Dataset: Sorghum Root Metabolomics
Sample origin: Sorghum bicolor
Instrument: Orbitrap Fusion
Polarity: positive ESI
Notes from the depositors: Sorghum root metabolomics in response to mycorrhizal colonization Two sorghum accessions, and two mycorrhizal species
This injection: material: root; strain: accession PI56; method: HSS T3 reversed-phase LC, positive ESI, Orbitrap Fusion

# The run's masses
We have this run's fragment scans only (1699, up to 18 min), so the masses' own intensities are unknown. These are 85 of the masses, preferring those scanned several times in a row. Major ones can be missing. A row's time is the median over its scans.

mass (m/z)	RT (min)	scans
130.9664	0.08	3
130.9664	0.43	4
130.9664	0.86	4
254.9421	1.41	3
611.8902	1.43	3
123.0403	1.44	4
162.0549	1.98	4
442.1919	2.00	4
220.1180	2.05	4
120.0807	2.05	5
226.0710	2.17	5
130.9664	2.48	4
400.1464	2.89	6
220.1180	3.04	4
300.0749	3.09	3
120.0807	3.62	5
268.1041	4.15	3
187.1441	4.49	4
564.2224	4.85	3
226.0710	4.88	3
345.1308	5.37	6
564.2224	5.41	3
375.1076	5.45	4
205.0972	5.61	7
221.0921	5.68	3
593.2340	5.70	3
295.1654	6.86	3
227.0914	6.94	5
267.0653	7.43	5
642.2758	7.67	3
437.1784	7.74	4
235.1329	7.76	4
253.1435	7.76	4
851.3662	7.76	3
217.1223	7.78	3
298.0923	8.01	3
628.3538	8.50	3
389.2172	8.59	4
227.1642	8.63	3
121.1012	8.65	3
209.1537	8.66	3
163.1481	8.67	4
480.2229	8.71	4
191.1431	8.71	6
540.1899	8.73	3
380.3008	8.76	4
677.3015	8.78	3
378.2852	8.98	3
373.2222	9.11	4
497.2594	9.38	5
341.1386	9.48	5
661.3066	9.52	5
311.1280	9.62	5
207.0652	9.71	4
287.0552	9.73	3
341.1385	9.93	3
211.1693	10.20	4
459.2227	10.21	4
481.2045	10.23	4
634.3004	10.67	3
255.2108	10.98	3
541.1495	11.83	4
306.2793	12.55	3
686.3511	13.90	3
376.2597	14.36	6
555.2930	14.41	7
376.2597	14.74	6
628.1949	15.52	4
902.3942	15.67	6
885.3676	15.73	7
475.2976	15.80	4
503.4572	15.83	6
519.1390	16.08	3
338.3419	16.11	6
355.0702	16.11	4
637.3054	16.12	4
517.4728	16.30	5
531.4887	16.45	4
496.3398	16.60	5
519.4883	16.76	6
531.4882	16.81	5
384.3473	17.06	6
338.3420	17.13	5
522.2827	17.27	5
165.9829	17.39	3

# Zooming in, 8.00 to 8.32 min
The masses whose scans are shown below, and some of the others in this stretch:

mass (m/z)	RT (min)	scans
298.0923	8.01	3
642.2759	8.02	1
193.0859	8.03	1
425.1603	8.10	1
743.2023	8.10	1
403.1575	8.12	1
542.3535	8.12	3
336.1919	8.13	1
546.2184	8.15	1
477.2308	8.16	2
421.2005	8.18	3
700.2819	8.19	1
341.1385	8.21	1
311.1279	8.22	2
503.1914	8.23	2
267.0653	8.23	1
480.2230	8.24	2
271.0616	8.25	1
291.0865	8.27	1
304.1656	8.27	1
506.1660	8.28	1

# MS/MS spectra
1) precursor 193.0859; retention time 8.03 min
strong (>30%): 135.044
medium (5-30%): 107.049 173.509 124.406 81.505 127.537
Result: Composition C11H13O3+; not identified further. (p = 1.00).
Possible structures for C11H12O3 [M+H]+ (probability): Piperonyl acetone, CC(=O)CCc1ccc2c(c1)OCO2 (0.31) | 2,2-dimethyl-4H-1,3-benzodioxine-6-carbaldehyde, CC1(C)OCc2cc(C=O)ccc2O1 (0.04) | something else (0.65)
Peak formulas, by exact mass: 107.049 C7H7O+ | 135.044 C8H7O2+

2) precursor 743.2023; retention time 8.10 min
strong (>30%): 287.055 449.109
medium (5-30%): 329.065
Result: Tentatively Cyanidin-3-O-sambubioside-5-O-glucoside, OCC1OC(Oc2cc(O)cc3[o+]c(-c4ccc(O)c(O)c4)c(OC4OC(CO)C(O)C(O)C4OC4OCC(O)C(O)C4O)cc23)C(O)C(O)C1O or a related isomer (C32H39O20, [M]+). (p = 0.64).
Possible structures for C32H39O20 [M]+ (probability): Cyanidin-3-O-sambubioside-5-O-glucoside, OCC1OC(Oc2cc(O)cc3[o+]c(-c4ccc(O)c(O)c4)c(OC4OC(CO)C(O)C(O)C4OC4OCC(O)C(O)C4O)cc23)C(O)C(O)C1O (0.22) | something else (0.78)
Peak formulas, by exact mass: 287.055 C15H11O6+ | 329.065 C17H13O7+

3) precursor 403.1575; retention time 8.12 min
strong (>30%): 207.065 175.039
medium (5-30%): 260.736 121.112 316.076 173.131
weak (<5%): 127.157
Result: Ion C16H28NaO10+, likely [M+Na]+ of C16H28O10; structure open. A better scan would help confirm this. (p = 0.92).
Peak formulas, by exact mass: 173.131 C13H17+ | 175.039 C10H7O3+ | 207.065 C11H11O4+

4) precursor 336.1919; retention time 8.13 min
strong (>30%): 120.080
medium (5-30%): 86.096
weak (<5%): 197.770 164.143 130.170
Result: Ion C17H26N3O4+, likely [M+H]+ of C17H25N3O4; structure open. (p = 0.71).
Possible structures for C17H25N3O4 [M+H]+ (probability): Leu-Phe-Gly, CC(C)CC(N)C(=O)NC(Cc1ccccc1)C(=O)NCC(=O)O (0.12) | Gly-Leu-Phe, CC(C)CC(NC(=O)CN)C(=O)NC(Cc1ccccc1)C(=O)O (0.08) | Leu-Gly-Phe, CC(C)CC(N)C(=O)NCC(=O)NC(Cc1ccccc1)C(=O)O (0.07) | Phe-Ile-Gly, CCC(C)C(NC(=O)C(N)Cc1ccccc1)C(=O)NCC(=O)O (0.05) | Phe-Gly-Ile, CCC(C)C(NC(=O)CNC(=O)C(N)Cc1ccccc1)C(=O)O (0.05) | something else (0.63)
Peak formulas, by exact mass: 86.096 C5H12N+ | 120.080 C8H10N+ | 164.143 C11H18N+

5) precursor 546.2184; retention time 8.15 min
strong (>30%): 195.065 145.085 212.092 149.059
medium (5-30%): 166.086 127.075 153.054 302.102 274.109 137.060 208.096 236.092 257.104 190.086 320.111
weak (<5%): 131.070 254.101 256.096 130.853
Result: Ion C24H36NO13+, likely [M+H]+ of C24H35NO13; structure open. (p = 0.80).
Peak formulas, by exact mass: 127.075 C7H11O2+ | 131.070 C6H11O3+ | 137.060 C8H9O2+ | 145.085 C7H13O3+ | 149.059 C9H9O2+ | 153.054 C8H9O3+ | 166.086 C9H12NO2+ | 190.086 C11H12NO2+ | 195.065 C10H11O4+ | 208.096 C11H14NO3+ | 212.092 C10H14NO4+ | 236.092 C12H14NO4+ | 254.101 C12H16NO5+ | 256.096 C15H14NO3+

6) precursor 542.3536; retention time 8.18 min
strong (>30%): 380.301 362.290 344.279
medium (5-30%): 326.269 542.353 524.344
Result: Ion C25H52NO11+, likely [M+H]+ of C25H51NO11; structure open. (p = 0.93).
Peak formulas, by exact mass: 344.279 C19H38NO4+ | 362.290 C19H40NO5+ | 542.353 C25H52NO11+ precursor

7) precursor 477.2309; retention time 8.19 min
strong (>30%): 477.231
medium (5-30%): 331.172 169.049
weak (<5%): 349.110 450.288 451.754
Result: Ion C20H38NaO11+, likely [M+Na]+ of C20H38O11; structure open. (p = 0.82).
Peak formulas, by exact mass: 169.049 C8H9O4+ | 331.172 C14H28NaO7+ | 349.110 C12H22NaO10+ | 477.231 C20H38NaO11+ precursor

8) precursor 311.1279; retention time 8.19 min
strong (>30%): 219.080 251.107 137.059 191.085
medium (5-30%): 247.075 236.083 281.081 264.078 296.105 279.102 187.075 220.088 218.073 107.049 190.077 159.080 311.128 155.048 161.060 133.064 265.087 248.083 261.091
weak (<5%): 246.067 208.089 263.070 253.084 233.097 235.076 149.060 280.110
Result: Composition C19H19O4+; not identified further. (p = 1.00).
Peak formulas, by exact mass: 107.049 C7H7O+ | 133.064 C9H9O+ | 137.059 C8H9O2+ | 149.060 C9H9O2+ | 155.048 C11H7O+ | 159.080 C11H11O+ | 161.060 C10H9O2+ | 187.075 C12H11O2+ | 190.077 C15H10+• | 191.085 C15H11+ | 218.073 C16H10O+• | 219.080 C16H11O+ | 220.088 C16H12O+• | 236.083 C16H12O2+• | 247.075 C17H11O2+ | 251.107 C17H15O2+ | 261.091 C18H13O2+ | 263.070 C17H11O3+ | 279.102 C18H15O3+ | 281.081 C17H13O4+ | 311.128 C19H19O4+ precursor

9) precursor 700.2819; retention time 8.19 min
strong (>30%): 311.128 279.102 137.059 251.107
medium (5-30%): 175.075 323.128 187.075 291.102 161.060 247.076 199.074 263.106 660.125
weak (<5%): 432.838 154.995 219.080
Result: Composition C32H46NO16+; not identified further. (p = 1.00).
Peak formulas, by exact mass: 137.059 C8H9O2+ | 161.060 C10H9O2+ | 175.075 C11H11O2+ | 187.075 C12H11O2+ | 199.074 C13H11O2+ | 219.080 C16H11O+ | 251.107 C17H15O2+ | 263.106 C18H15O2+ | 279.102 C18H15O3+ | 291.102 C19H15O3+

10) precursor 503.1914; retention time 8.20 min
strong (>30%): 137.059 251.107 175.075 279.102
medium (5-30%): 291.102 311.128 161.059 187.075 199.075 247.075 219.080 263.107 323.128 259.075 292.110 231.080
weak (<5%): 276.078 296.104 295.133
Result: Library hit: Dehydrodiconiferyl alcohol 4-O-beta-D-glucopyranoside; C26H32O11; [M+H-H2O]+; COc1cc(C2Oc3c(OC)cc(C=CCO)cc3C2CO)ccc1OC1OC(CO)C(O)C(O)C1O. A positional isomer or stereoisomer could give the same spectrum.
Peak formulas, by exact mass: 137.059 C8H9O2+ | 161.059 C10H9O2+ | 175.075 C11H11O2+ | 187.075 C12H11O2+ | 199.075 C13H11O2+ | 219.080 C16H11O+ | 231.080 C17H11O+ | 247.075 C17H11O2+ | 251.107 C17H15O2+ | 259.075 C18H11O2+ | 263.107 C18H15O2+ | 279.102 C18H15O3+ | 291.102 C19H15O3+ | 295.133 C19H19O3+

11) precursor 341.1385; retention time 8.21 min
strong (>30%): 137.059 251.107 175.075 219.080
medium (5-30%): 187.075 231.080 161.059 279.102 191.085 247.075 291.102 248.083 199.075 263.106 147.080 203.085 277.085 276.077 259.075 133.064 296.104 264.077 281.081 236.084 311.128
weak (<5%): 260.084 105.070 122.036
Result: Composition C20H21O5+; not identified further. (p = 1.00).
Peak formulas, by exact mass: 105.070 C8H9+ | 133.064 C9H9O+ | 137.059 C8H9O2+ | 147.080 C10H11O+ | 161.059 C10H9O2+ | 175.075 C11H11O2+ | 187.075 C12H11O2+ | 191.085 C15H11+ | 199.075 C13H11O2+ | 203.085 C16H11+ | 219.080 C16H11O+ | 231.080 C17H11O+ | 247.075 C17H11O2+ | 251.107 C17H15O2+ | 259.075 C18H11O2+ | 263.106 C18H15O2+ | 277.085 C18H13O3+ | 281.081 C17H13O4+

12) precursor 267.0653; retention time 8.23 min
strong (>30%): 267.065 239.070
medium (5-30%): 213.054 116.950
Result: Composition C16H11O4+; not identified further. (p = 0.92).
Peak formulas, by exact mass: 213.054 C13H9O3+ | 239.070 C15H11O3+ | 267.065 C16H11O4+ precursor

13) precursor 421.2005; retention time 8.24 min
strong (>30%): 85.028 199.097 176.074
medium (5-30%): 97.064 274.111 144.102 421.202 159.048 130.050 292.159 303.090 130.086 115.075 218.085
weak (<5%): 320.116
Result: Ion C18H33N2O7S+, likely [M+H]+ of C18H32N2O7S; structure open. (p = 0.88).
Possible structures for C18H32N2O7S [M+H]+ (probability): CCCC(CC(=O)OC(CC(=O)[O-])C[N+](C)(C)C)SCC(NC(C)=O)C(=O)O (in silico) (0.18) | something else (0.82)
Peak formulas, by exact mass: 85.028 C4H5O2+ | 97.064 C6H9O+ | 115.075 C6H11O2+ | 130.050 C5H8NO3+ | 130.086 C6H12NO2+ | 144.102 C7H14NO2+ | 159.048 C7H11O2S+ | 176.074 C7H14NO2S+ | 199.097 C10H15O4+ | 320.116 C13H22NO6S+ | 421.202 C18H33N2O7S+ precursor

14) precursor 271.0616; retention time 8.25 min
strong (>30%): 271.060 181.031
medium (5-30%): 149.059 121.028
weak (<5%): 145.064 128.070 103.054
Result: By mass alone: 103.054 C8H7+.

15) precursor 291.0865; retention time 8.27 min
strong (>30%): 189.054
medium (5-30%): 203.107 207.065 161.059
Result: Composition C15H15O6+; not identified further. (p = 1.00).
Peak formulas, by exact mass: 161.059 C10H9O2+ | 189.054 C11H9O3+ | 203.107 C13H15O2+ | 207.065 C11H11O4+

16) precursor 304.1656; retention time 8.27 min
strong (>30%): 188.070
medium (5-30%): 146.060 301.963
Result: Ion C16H22N3O3+, likely [M+H]+ of C16H21N3O3; structure open. (p = 0.88).
Possible structures for C16H21N3O3 [M+H]+ (probability): Val-trp, CC(C)C(N)C(=O)NC(Cc1c[nH]c2ccccc12)C(=O)O (0.13) | something else (0.87)
Peak formulas, by exact mass: 146.060 C9H8NO+ | 188.070 C11H10NO2+

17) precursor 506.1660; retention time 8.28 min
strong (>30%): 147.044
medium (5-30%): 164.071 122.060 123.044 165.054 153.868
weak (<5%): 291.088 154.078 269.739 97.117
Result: Ion C24H28NO11+, likely [M+H]+ of C24H27NO11; structure open. (p = 0.88).
Peak formulas, by exact mass: 122.060 C7H8NO+ | 123.044 C7H7O2+ | 147.044 C9H7O2+ | 164.071 C9H10NO2+ | 165.054 C9H9O3+

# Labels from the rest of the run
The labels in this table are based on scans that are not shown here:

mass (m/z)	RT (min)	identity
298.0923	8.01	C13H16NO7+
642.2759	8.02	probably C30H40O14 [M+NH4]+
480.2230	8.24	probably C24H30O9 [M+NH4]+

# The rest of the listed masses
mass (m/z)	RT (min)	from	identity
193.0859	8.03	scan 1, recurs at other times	C11H13O3+ (perhaps background, or a peak's tail)
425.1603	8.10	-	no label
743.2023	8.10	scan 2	tentatively Cyanidin-3-O-sambubioside-5-O-glucoside or an isomer, C32H39O20 [M]+
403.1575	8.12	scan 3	probably C16H28O10 [M+Na]+
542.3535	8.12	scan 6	probably C25H51NO11 [M+H]+
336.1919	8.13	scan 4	probably C17H25N3O4 [M+H]+
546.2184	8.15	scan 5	probably C24H35NO13 [M+H]+
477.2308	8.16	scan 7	probably C20H38O11 [M+Na]+
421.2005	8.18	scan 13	probably C18H32N2O7S [M+H]+
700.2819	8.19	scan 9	C32H46NO16+
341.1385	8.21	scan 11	C20H21O5+
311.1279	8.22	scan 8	C19H19O4+
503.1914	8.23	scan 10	putatively Dehydrodiconiferyl alcohol 4-O-beta-D-glucopyranoside or an isomer, C26H32O11 [M+H-H2O]+
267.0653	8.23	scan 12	C16H11O4+
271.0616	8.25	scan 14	no label
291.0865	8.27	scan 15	C15H15O6+
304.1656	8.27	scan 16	probably C16H21N3O3 [M+H]+
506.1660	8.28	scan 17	probably C24H27NO11 [M+H]+